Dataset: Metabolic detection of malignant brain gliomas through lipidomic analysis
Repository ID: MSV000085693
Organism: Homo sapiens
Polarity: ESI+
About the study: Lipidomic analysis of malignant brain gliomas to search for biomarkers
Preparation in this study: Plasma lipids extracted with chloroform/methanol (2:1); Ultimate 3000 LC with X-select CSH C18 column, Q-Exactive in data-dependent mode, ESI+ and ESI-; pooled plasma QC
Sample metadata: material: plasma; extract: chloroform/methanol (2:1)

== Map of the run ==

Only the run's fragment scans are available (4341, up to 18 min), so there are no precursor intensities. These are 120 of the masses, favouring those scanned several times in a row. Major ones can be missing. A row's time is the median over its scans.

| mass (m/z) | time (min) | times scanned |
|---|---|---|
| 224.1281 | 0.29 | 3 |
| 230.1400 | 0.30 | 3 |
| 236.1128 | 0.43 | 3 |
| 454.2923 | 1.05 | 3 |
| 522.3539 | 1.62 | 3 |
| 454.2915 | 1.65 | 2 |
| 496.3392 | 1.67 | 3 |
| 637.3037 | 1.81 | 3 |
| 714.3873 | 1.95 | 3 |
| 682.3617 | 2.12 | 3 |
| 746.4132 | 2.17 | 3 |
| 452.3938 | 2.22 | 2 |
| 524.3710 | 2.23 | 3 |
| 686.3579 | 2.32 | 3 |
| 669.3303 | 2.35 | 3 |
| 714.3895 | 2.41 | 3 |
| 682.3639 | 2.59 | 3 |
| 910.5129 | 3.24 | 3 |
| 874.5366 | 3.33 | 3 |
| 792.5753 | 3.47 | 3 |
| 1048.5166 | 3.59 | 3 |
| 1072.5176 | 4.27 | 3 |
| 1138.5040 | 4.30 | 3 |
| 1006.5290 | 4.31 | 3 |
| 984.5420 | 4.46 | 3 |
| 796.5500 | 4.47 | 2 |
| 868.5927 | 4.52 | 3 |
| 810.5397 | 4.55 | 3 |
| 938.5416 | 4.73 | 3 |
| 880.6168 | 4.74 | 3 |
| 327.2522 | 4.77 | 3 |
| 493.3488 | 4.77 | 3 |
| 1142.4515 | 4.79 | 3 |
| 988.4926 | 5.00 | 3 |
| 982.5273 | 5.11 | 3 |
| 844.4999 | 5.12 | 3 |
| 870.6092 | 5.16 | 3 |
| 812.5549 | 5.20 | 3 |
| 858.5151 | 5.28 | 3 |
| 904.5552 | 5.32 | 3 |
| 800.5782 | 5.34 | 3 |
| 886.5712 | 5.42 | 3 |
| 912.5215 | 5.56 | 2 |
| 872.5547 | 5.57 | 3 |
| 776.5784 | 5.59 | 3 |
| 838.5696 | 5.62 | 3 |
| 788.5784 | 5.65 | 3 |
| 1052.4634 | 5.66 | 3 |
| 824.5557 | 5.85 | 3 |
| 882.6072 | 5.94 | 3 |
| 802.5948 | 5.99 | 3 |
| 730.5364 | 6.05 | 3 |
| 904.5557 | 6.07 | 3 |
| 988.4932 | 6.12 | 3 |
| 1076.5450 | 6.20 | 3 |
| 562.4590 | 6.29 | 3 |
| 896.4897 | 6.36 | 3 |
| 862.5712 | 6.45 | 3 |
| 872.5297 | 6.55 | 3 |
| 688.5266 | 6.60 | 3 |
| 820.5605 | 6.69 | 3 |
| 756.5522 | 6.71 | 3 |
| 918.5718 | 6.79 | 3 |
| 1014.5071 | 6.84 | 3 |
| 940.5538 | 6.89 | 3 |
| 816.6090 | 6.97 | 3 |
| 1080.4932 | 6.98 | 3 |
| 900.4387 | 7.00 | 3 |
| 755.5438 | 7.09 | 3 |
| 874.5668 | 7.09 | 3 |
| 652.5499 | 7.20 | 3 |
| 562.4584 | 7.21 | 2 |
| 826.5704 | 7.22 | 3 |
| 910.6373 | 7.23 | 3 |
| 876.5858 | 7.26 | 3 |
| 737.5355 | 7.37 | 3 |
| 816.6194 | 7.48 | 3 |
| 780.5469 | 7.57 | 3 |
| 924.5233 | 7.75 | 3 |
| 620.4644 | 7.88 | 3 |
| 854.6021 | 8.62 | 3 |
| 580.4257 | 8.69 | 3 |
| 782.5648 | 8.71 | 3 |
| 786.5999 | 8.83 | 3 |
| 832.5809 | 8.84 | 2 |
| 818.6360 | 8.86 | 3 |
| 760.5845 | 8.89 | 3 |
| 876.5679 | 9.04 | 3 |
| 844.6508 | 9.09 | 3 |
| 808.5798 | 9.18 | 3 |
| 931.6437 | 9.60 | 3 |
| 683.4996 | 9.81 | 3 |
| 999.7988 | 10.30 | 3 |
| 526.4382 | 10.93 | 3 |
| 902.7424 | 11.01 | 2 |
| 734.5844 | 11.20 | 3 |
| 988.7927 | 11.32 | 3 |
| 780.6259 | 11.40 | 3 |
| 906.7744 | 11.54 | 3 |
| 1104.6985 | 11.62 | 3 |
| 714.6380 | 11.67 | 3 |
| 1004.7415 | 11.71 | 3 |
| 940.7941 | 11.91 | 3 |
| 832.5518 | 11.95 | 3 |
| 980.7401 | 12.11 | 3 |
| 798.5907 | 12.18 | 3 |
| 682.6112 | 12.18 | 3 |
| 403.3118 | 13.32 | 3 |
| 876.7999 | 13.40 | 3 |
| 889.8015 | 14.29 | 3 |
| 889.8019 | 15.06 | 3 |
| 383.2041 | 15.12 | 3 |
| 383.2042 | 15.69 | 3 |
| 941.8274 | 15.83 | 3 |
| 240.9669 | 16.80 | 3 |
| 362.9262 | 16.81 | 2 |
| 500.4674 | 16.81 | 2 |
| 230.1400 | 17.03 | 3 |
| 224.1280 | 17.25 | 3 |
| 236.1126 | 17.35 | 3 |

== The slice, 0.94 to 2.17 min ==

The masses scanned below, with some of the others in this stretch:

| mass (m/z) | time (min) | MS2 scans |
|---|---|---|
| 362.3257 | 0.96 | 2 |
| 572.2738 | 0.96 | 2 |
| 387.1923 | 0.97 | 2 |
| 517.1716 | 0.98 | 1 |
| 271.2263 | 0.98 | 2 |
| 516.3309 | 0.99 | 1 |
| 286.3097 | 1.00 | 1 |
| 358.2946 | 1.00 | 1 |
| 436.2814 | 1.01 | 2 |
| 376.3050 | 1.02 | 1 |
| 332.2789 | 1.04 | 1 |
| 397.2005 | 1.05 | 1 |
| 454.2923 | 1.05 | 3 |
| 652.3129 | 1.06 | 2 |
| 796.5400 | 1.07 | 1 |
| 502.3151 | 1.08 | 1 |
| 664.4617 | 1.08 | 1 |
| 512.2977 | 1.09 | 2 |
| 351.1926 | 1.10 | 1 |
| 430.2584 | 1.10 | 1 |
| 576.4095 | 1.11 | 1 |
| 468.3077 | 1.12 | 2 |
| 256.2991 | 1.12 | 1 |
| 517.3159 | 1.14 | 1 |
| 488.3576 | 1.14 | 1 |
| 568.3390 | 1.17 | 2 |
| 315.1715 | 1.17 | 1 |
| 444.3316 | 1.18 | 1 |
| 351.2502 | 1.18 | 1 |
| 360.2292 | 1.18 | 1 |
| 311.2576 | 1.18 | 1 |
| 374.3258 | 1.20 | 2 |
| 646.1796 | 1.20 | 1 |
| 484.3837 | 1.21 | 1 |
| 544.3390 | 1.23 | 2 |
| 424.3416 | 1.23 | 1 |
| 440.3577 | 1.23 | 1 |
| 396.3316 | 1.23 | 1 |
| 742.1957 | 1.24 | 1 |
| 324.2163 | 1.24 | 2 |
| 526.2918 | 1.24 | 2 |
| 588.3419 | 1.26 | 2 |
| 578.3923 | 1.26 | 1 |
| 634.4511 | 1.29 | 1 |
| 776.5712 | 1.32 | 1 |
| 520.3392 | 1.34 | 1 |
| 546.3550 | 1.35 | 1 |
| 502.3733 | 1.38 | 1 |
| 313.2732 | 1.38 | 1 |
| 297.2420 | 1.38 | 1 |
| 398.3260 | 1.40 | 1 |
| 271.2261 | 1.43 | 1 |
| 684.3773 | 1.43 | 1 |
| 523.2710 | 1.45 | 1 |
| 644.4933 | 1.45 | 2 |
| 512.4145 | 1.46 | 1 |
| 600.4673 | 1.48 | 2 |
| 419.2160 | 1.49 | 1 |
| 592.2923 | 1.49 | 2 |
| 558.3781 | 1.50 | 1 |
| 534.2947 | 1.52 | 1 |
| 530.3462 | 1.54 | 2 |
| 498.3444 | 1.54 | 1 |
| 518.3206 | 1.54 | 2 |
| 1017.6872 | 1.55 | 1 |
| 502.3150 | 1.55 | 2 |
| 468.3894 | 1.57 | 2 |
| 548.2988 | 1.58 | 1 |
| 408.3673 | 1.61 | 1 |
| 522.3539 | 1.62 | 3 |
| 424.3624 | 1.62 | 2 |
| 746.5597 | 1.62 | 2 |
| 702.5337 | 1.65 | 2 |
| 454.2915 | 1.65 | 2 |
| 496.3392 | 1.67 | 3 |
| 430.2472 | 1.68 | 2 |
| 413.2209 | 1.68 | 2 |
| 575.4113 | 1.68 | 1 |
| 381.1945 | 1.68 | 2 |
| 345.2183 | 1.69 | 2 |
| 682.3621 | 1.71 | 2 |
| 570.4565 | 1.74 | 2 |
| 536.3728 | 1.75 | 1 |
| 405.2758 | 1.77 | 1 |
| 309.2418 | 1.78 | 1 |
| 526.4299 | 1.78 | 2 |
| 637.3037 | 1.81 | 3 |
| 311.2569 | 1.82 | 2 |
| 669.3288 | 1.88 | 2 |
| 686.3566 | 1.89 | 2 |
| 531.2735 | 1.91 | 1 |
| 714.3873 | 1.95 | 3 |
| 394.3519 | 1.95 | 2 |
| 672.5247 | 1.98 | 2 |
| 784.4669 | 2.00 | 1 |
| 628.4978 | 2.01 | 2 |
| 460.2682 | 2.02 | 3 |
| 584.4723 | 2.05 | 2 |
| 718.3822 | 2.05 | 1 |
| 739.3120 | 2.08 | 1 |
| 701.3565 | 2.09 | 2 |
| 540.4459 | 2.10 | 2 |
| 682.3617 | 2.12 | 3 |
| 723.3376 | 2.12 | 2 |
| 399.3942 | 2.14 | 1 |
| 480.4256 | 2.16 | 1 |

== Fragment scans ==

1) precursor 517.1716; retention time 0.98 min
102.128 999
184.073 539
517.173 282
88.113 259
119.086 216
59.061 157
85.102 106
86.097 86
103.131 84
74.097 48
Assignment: By mass alone: 119.086 C9H11+, 102.128 C6H16N+, 88.113 C5H14N+, 85.102 C6H13+, 59.061 C2H7N2+.

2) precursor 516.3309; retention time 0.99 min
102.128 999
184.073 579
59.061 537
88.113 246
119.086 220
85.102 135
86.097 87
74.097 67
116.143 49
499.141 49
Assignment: By mass alone: 119.086 C9H11+, 102.128 C6H16N+, 88.113 C5H14N+, 85.102 C6H13+, 59.061 C2H7N2+.

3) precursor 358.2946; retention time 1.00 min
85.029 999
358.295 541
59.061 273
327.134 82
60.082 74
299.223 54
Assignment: Lipid: CAR 13:0 (C20H39NO4, [M+H]+).

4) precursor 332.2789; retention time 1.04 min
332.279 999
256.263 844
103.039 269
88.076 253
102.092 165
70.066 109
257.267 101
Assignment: Best ion formula, uncertain: C18H38NO4+. Estimated probability 0.73.

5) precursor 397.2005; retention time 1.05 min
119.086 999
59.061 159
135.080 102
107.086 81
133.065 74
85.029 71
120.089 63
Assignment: Ion formula C24H29O5+; adduct and structure open. Estimated probability 0.96.
Chance of each structure for C24H30O6 [M+H-H2O]+: Dimethyldibenzylidene sorbitol, Cc1ccc(C2OC3COC(c4ccc(C)c(C)c4)OC3C(C(O)CO)O2)cc1C 21%; Cc1ccc(C)c(C2OC3COC(c4cc(C)ccc4C)OC3C(C(O)CO)O2)c1 7%; something else 72%

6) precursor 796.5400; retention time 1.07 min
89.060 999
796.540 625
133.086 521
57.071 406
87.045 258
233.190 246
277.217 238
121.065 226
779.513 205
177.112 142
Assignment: Ion C40H78NO14+, likely [M+NH4]+ of C40H74O14; structure open. Estimated probability 0.97. Class: Benzene and substituted derivatives.
Chance of each structure for C40H74O14 [M+NH4]+: Triton X-100.13, CC(C)(C)CC(C)(C)c1ccc(OCCOCCOCCOCCOCCOCCOCCOCCOCCOCCOCCOCCOCCO)cc1 48%; CCCCCCCCc1ccc(OCCOCCOCCOCCOCCOCCOCCOCCOCCOCCOCCOCCOCCO)cc1 15%; something else 37%

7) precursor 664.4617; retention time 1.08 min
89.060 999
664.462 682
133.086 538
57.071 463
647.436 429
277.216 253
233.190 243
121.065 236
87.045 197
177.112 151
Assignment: Level 3: related to the [M+NH4]+ ion of Nonoxynol-9, CCCCCCCCCc1ccc(OCCOCCOCCOCCOCCOCCOCCOCCOCCO)cc1, with +CH2O (+30.0106 Da). Ion C34H66NO11+, neutral C34H62O11. The scaffold is a hypothesis.

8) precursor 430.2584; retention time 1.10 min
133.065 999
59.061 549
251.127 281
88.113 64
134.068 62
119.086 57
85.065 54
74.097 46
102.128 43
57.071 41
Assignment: By mass alone: 119.086 C9H11+, 88.113 C5H14N+, 59.061 C2H7N2+.

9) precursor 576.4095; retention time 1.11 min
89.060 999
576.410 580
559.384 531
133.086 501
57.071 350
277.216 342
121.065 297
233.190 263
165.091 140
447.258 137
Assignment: Ion formula C30H58NO9+; adduct and structure open. Estimated probability 1.00.

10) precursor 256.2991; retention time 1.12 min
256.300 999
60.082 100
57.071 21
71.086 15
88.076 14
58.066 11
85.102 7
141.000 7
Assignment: Trimethyltetradecylammonium, CCCCCCCCCCCCCC[N+](C)(C)C or a close isomer (C17H38N, [M]+). Estimated probability 0.94. Class: Organonitrogen compounds.

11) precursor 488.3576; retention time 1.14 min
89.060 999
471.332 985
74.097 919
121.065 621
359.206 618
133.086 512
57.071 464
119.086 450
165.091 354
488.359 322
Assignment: Ion formula C26H50NO7+; adduct and structure open. Estimated probability 1.00. Class: Benzene and substituted derivatives.

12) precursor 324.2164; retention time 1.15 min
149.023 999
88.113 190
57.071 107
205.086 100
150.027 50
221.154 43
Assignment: [M+NH4]+ of C18H26O4; a weak lead is 2-O-(3-methylbutyl) 1-O-pentyl benzene-1,2-dicarboxylate, CCCCCOC(=O)c1ccccc1C(=O)OCCC(C)C or something close to it. Estimated probability 0.50. Class: Benzene and substituted derivatives.

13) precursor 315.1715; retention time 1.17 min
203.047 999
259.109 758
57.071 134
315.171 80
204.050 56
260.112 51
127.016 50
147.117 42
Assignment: Ion C16H28O4P+, likely [M+H]+ of C16H27O4P; structure open. Estimated probability 1.00. Class: Organic phosphoric acids and derivatives.
Chance of each structure for C16H27O4P [M+H]+: COP(=O)(OC)Oc1ccc(C(C)(C)C)cc1C(C)(C)C (in silico) 19%; something else 81%

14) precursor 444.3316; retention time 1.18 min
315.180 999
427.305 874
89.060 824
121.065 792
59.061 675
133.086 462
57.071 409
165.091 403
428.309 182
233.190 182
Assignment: Ion formula C24H46NO6+; adduct and structure open. Estimated probability 1.00. Class: Benzene and substituted derivatives.

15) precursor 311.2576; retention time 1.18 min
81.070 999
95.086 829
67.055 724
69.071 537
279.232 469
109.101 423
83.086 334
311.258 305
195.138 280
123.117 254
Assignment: Ion formula C19H35O3+; adduct and structure open. Estimated probability 0.99.

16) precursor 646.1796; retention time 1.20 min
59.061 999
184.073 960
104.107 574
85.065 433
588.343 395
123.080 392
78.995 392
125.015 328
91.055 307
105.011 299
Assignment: By mass alone: 104.107 C5H14NO+, 91.055 C7H7+, 85.065 C5H9O+, 59.061 C2H7N2+. Possible markers: 104.107 (choline), 91.055 (benzyl or tropylium).

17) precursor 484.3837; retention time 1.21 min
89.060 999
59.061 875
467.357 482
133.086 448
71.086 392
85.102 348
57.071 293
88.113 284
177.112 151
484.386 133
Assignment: Ion formula C24H54NO8+; adduct and structure open. Estimated probability 1.00. Class: Organooxygen compounds.

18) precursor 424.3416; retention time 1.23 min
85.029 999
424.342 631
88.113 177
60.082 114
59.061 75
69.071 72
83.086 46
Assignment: Ion formula C25H46NO4+; adduct and structure open. Estimated probability 1.00. Class: Fatty Acyls.

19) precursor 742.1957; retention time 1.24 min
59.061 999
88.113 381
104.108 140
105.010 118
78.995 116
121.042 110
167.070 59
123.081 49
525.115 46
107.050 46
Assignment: By mass alone: 104.108 C5H14NO+, 88.113 C5H14N+, 59.061 C2H7N2+.

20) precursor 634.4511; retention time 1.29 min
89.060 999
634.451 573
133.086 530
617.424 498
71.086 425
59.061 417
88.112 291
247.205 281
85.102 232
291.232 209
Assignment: Ion formula C33H64NO10+; adduct and structure open. Estimated probability 1.00. Class: Phenol ethers.

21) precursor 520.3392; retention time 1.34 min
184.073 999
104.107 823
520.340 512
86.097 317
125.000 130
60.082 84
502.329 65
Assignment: lysophosphatidylcholine; LPC 18:2; C26H50NO7P; [M+H]+. The chain is known only by its carbons and double bonds.

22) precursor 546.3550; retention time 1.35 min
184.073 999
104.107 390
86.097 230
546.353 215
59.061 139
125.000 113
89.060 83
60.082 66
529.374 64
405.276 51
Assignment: [M+H]+ of LPC 20:3, C28H52NO7P (rule-based lipid annotation). Double-bond position and branching are not determined.

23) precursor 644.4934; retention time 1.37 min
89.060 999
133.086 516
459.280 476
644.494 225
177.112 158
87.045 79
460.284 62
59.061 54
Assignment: Ion C32H70NO11+, likely [M+NH4]+ of C32H66O11; structure open. Estimated probability 0.90. Class: Organooxygen compounds.
Chance of each structure for C32H66O11 [M+NH4]+: CCCCCCCCCCCCOCCOCCOCCOCCOCCOCCOCCOCCOCCOCCO 37%; CC(C)CC(C)CC(CC(C)C)OCCOCCOCCOCCOCCOCCOCCOCCOCCOCCO 6%; CCCCCCCCCCC(C)OCCOCCOCCOCCOCCOCCOCCOCCOCCOCCO (in silico) 4%; something else 53%

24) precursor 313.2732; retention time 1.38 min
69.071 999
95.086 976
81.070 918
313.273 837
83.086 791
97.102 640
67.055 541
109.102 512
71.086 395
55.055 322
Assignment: Ion formula C19H37O3+; adduct and structure open. Estimated probability 1.00. Class: Fatty Acyls. Possibly formed in the source.

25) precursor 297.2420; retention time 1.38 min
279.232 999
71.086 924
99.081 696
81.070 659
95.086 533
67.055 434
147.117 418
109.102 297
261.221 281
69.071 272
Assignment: Ion formula C18H33O3+; adduct and structure open. Estimated probability 1.00.

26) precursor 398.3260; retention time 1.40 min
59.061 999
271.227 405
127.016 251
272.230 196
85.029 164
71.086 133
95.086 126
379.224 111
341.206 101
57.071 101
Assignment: Ion formula C23H44NO4+; adduct and structure open. This scan alone may not settle the call. Much of the strong signal is not assigned to this ion.

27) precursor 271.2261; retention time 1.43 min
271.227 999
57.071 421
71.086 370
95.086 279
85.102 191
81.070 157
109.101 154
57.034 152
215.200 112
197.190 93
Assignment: Ion formula C16H31O3+; adduct and structure open. Estimated probability 1.00. Class: Glycerolipids. Possibly formed in the source.

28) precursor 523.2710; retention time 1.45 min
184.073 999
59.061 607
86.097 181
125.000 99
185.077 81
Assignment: By mass alone: 86.097 C5H12N+, 59.061 C2H7N2+.

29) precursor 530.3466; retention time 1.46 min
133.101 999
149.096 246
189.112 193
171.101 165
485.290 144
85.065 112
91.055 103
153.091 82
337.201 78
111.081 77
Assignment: Ion C31H48NO6+, likely [M+NH4]+ of C31H44O6; structure open. Estimated probability 0.89. Class: Benzene and substituted derivatives.

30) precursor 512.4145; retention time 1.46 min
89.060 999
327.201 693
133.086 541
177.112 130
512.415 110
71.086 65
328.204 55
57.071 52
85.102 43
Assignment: Ion C26H58NO8+, likely [M+NH4]+ of C26H54O8; structure open. Estimated probability 0.94. Class: Organooxygen compounds.

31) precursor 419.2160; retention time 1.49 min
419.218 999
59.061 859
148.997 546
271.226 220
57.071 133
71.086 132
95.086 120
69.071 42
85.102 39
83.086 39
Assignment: Best ion formula, uncertain: C18H37NaO7P+. Estimated probability 0.57.
Chance of each structure for C18H37O7P [M+Na]+: CCCCCCCCCCCCC(=O)OCC(O)COP(=O)(OC)OC (in silico) 15%; something else 85%

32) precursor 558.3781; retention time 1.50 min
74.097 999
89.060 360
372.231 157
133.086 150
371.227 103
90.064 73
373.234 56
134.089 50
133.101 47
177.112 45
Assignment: By mass alone: 89.060 C4H9O2+, 74.097 C4H12N+. Possible markers: 89.060 (polyethylene glycol unit).

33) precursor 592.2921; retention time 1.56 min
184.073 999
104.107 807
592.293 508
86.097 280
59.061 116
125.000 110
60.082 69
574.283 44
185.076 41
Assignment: By mass alone: 104.107 C5H14NO+, 86.097 C5H12N+, 60.082 C3H10N+, 59.061 C2H7N2+. Possible markers: 104.107 (choline).

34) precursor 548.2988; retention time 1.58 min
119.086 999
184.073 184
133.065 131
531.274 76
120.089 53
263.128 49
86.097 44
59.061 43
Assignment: Best ion formula, uncertain: C33H42NO6+. Estimated probability 0.57.

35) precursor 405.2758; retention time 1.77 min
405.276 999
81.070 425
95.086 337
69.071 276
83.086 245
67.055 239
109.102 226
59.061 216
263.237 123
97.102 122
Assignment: Candidate ion formulas, none certain: C23H37N2O4+ 0.22; C28H37O2+ 0.12. By mass alone: 95.086 C7H11+, 83.086 C6H11+, 81.070 C6H9+, 69.071 C5H9+, 67.055 C5H7+.

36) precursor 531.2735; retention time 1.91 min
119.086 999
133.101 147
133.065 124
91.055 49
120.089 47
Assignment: Candidate ion formulas, none certain: C25H43N2O8S+ 0.10. By mass alone: 133.101 C10H13+, 119.086 C9H11+.

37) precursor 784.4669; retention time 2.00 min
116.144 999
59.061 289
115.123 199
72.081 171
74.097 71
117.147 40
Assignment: By mass alone: 116.144 C7H18N+, 115.123 C6H15N2+, 74.097 C4H12N+, 72.081 C4H10N+, 59.061 C2H7N2+.

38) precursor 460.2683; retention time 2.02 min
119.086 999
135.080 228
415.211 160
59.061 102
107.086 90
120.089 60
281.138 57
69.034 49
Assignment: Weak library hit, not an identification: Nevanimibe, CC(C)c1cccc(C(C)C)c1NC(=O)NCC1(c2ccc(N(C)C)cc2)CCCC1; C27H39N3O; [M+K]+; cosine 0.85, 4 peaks. Mass differences fit C2H7N to 415.211. By mass alone: 119.086 C9H11+, 107.086 C8H11+, 59.061 C2H7N2+.

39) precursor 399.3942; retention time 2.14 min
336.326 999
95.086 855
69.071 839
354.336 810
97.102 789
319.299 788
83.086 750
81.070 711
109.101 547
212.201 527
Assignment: Candidate ion formulas, none certain: C24H51N2O2+ 0.43. Mass differences fit C2H7N to 354.336. By mass alone: 97.102 C7H13+, 95.086 C7H11+, 83.086 C6H11+, 81.070 C6H9+, 69.071 C5H9+.

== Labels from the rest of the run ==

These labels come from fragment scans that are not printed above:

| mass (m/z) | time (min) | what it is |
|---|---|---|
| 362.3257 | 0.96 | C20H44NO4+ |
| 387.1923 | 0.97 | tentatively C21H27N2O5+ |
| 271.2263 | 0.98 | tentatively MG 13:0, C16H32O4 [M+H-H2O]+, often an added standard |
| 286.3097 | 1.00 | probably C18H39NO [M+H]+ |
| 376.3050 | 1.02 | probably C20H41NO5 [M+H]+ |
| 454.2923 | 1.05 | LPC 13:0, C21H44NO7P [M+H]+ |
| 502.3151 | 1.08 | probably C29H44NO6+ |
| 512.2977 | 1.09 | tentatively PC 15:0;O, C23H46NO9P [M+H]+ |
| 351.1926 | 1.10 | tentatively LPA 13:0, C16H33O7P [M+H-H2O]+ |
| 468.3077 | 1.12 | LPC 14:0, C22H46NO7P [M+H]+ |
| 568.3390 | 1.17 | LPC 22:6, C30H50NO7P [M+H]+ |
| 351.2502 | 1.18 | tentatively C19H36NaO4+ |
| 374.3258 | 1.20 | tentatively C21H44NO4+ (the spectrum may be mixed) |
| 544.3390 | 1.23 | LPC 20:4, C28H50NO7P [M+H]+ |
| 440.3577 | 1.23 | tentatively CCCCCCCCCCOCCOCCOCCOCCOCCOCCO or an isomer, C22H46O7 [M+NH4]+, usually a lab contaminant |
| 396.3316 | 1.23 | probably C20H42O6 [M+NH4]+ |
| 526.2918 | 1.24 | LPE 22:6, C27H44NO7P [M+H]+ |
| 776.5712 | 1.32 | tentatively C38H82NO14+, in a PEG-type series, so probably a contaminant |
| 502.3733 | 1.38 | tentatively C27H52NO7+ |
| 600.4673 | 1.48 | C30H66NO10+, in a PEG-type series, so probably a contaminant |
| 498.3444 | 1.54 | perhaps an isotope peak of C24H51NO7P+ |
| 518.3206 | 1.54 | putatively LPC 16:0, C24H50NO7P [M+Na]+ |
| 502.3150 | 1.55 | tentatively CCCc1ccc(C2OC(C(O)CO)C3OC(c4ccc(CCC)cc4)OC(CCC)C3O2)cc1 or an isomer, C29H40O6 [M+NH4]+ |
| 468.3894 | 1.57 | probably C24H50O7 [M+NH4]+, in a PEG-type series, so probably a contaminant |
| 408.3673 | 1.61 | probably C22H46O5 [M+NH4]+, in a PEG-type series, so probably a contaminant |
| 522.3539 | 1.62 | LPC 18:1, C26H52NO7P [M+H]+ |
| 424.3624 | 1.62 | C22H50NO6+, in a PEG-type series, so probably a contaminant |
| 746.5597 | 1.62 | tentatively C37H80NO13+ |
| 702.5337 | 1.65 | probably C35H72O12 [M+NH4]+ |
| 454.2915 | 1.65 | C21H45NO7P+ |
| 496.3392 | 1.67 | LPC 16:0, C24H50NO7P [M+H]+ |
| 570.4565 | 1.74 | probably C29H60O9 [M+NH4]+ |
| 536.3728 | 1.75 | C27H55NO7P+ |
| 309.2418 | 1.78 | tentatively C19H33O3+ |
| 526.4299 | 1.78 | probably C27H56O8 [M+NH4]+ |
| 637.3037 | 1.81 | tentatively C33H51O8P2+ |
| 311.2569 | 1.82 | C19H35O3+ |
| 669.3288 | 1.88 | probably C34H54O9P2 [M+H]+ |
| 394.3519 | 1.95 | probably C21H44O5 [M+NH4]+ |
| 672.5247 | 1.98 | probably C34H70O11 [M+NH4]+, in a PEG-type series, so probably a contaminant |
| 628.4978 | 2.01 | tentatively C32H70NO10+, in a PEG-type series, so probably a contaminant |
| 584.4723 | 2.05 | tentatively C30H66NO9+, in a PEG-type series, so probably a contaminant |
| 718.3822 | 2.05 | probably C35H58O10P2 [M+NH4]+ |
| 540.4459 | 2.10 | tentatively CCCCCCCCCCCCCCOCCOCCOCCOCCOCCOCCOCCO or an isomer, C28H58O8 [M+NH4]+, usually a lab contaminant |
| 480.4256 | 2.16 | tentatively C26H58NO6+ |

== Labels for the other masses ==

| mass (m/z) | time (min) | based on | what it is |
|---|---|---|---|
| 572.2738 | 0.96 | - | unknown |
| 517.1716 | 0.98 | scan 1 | unknown |
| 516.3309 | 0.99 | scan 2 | unknown |
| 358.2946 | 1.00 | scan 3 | CAR 13:0, C20H39NO4 [M+H]+ |
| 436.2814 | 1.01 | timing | probably [M+H-H2O]+ of the molecule that gives 454.2923 (LPC 13:0) |
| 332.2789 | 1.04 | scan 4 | tentatively C18H38NO4+ |
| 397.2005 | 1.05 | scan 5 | C24H29O5+ |
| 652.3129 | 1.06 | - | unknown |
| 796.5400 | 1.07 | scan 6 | probably C40H74O14 [M+NH4]+ |
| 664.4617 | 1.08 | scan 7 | probably C34H62O11 [M+NH4]+ |
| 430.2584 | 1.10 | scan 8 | unknown |
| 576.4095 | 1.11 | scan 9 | C30H58NO9+ |
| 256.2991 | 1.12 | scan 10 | Trimethyltetradecylammonium or an isomer, C17H38N [M]+, usually a lab contaminant |
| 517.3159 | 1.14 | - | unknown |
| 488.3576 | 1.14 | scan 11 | C26H50NO7+ |
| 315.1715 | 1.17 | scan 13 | probably C16H27O4P [M+H]+ |
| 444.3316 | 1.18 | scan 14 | C24H46NO6+ |
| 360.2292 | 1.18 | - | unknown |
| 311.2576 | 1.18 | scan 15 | C19H35O3+ |
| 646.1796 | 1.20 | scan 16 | unknown |
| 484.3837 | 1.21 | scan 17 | C24H54NO8+ |
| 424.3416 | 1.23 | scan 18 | C25H46NO4+ |
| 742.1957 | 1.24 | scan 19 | unknown |
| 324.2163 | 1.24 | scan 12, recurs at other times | tentatively 2-O-(3-methylbutyl) 1-O-pentyl benzene-1,2-dicarboxylate or an isomer, C18H26O4 [M+NH4]+, usually a lab contaminant (perhaps background, or a peak's tail) |
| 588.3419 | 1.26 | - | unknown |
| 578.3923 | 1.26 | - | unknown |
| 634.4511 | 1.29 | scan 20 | C33H64NO10+ |
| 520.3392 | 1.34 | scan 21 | LPC 18:2, C26H50NO7P [M+H]+ |
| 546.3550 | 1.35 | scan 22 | LPC 20:3, C28H52NO7P [M+H]+ |
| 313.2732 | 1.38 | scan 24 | C19H37O3+ |
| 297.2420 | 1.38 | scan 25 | C18H33O3+ |
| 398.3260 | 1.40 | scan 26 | probably C23H44NO4+ (the spectrum may be mixed) |
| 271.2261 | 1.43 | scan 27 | C16H31O3+ |
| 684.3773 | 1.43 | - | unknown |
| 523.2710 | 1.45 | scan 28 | unknown |
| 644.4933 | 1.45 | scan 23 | probably C32H66O11 [M+NH4]+, in a PEG-type series, so probably a contaminant |
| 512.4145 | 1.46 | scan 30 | probably C26H54O8 [M+NH4]+, in a PEG-type series, so probably a contaminant |
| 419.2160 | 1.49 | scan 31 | tentatively C18H37NaO7P+ |
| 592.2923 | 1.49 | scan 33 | unknown |
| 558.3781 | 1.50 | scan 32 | unknown |
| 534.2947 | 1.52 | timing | probably [M+K]+ of the molecule that gives 518.3206 (putatively LPC 16:0) |
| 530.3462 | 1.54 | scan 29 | probably C31H44O6 [M+NH4]+ |
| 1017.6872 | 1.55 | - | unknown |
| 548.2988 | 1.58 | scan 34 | tentatively C33H42NO6+ |
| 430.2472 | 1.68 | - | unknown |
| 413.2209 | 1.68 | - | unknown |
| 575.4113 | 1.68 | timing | probably [M+Na]+ of the molecule that gives 570.4565 (C29H60O9) |
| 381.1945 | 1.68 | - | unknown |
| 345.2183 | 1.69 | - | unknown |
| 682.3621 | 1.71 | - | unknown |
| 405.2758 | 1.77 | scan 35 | unknown |
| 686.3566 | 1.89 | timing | probably [M+NH4]+ of the molecule that gives 669.3288 (C34H54O9P2) |
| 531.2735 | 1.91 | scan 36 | unknown |
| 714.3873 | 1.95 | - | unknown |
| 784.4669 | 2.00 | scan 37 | unknown |
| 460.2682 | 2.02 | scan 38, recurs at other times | unknown (perhaps background, or a peak's tail) |
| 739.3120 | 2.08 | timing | probably [M+K]+ of the molecule that gives 718.3822 (C35H58O10P2) |
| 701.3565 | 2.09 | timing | probably [M+H]+ of the molecule that gives 718.3822 (C35H58O10P2) |
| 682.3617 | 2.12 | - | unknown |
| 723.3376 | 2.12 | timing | probably [M+Na]+ of the molecule that gives 718.3822 (C35H58O10P2) |
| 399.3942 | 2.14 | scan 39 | unknown |

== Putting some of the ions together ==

- At 1.05 min, 2 masses probably come from one molecule, LPC 13:0 (C21H44NO7P): 454.2923 [M+H]+ and 436.2814 [M+H-H2O]+.
- At 1.54 min, 2 masses probably come from one molecule, putatively LPC 16:0 (C24H50NO7P): 518.3206 [M+Na]+ and 534.2947 [M+K]+.
- At 1.74 min, 2 masses probably come from one molecule, C29H60O9: 570.4565 [M+NH4]+ and 575.4113 [M+Na]+.
- At 1.88 min, 2 masses probably come from one molecule, C34H54O9P2: 669.3288 [M+H]+ and 686.3566 [M+NH4]+.
- At 2.05 min, 4 masses probably come from one molecule, C35H58O10P2: 718.3822 [M+NH4]+, 701.3565 [M+H]+, 723.3376 [M+Na]+ and 739.3120 [M+K]+.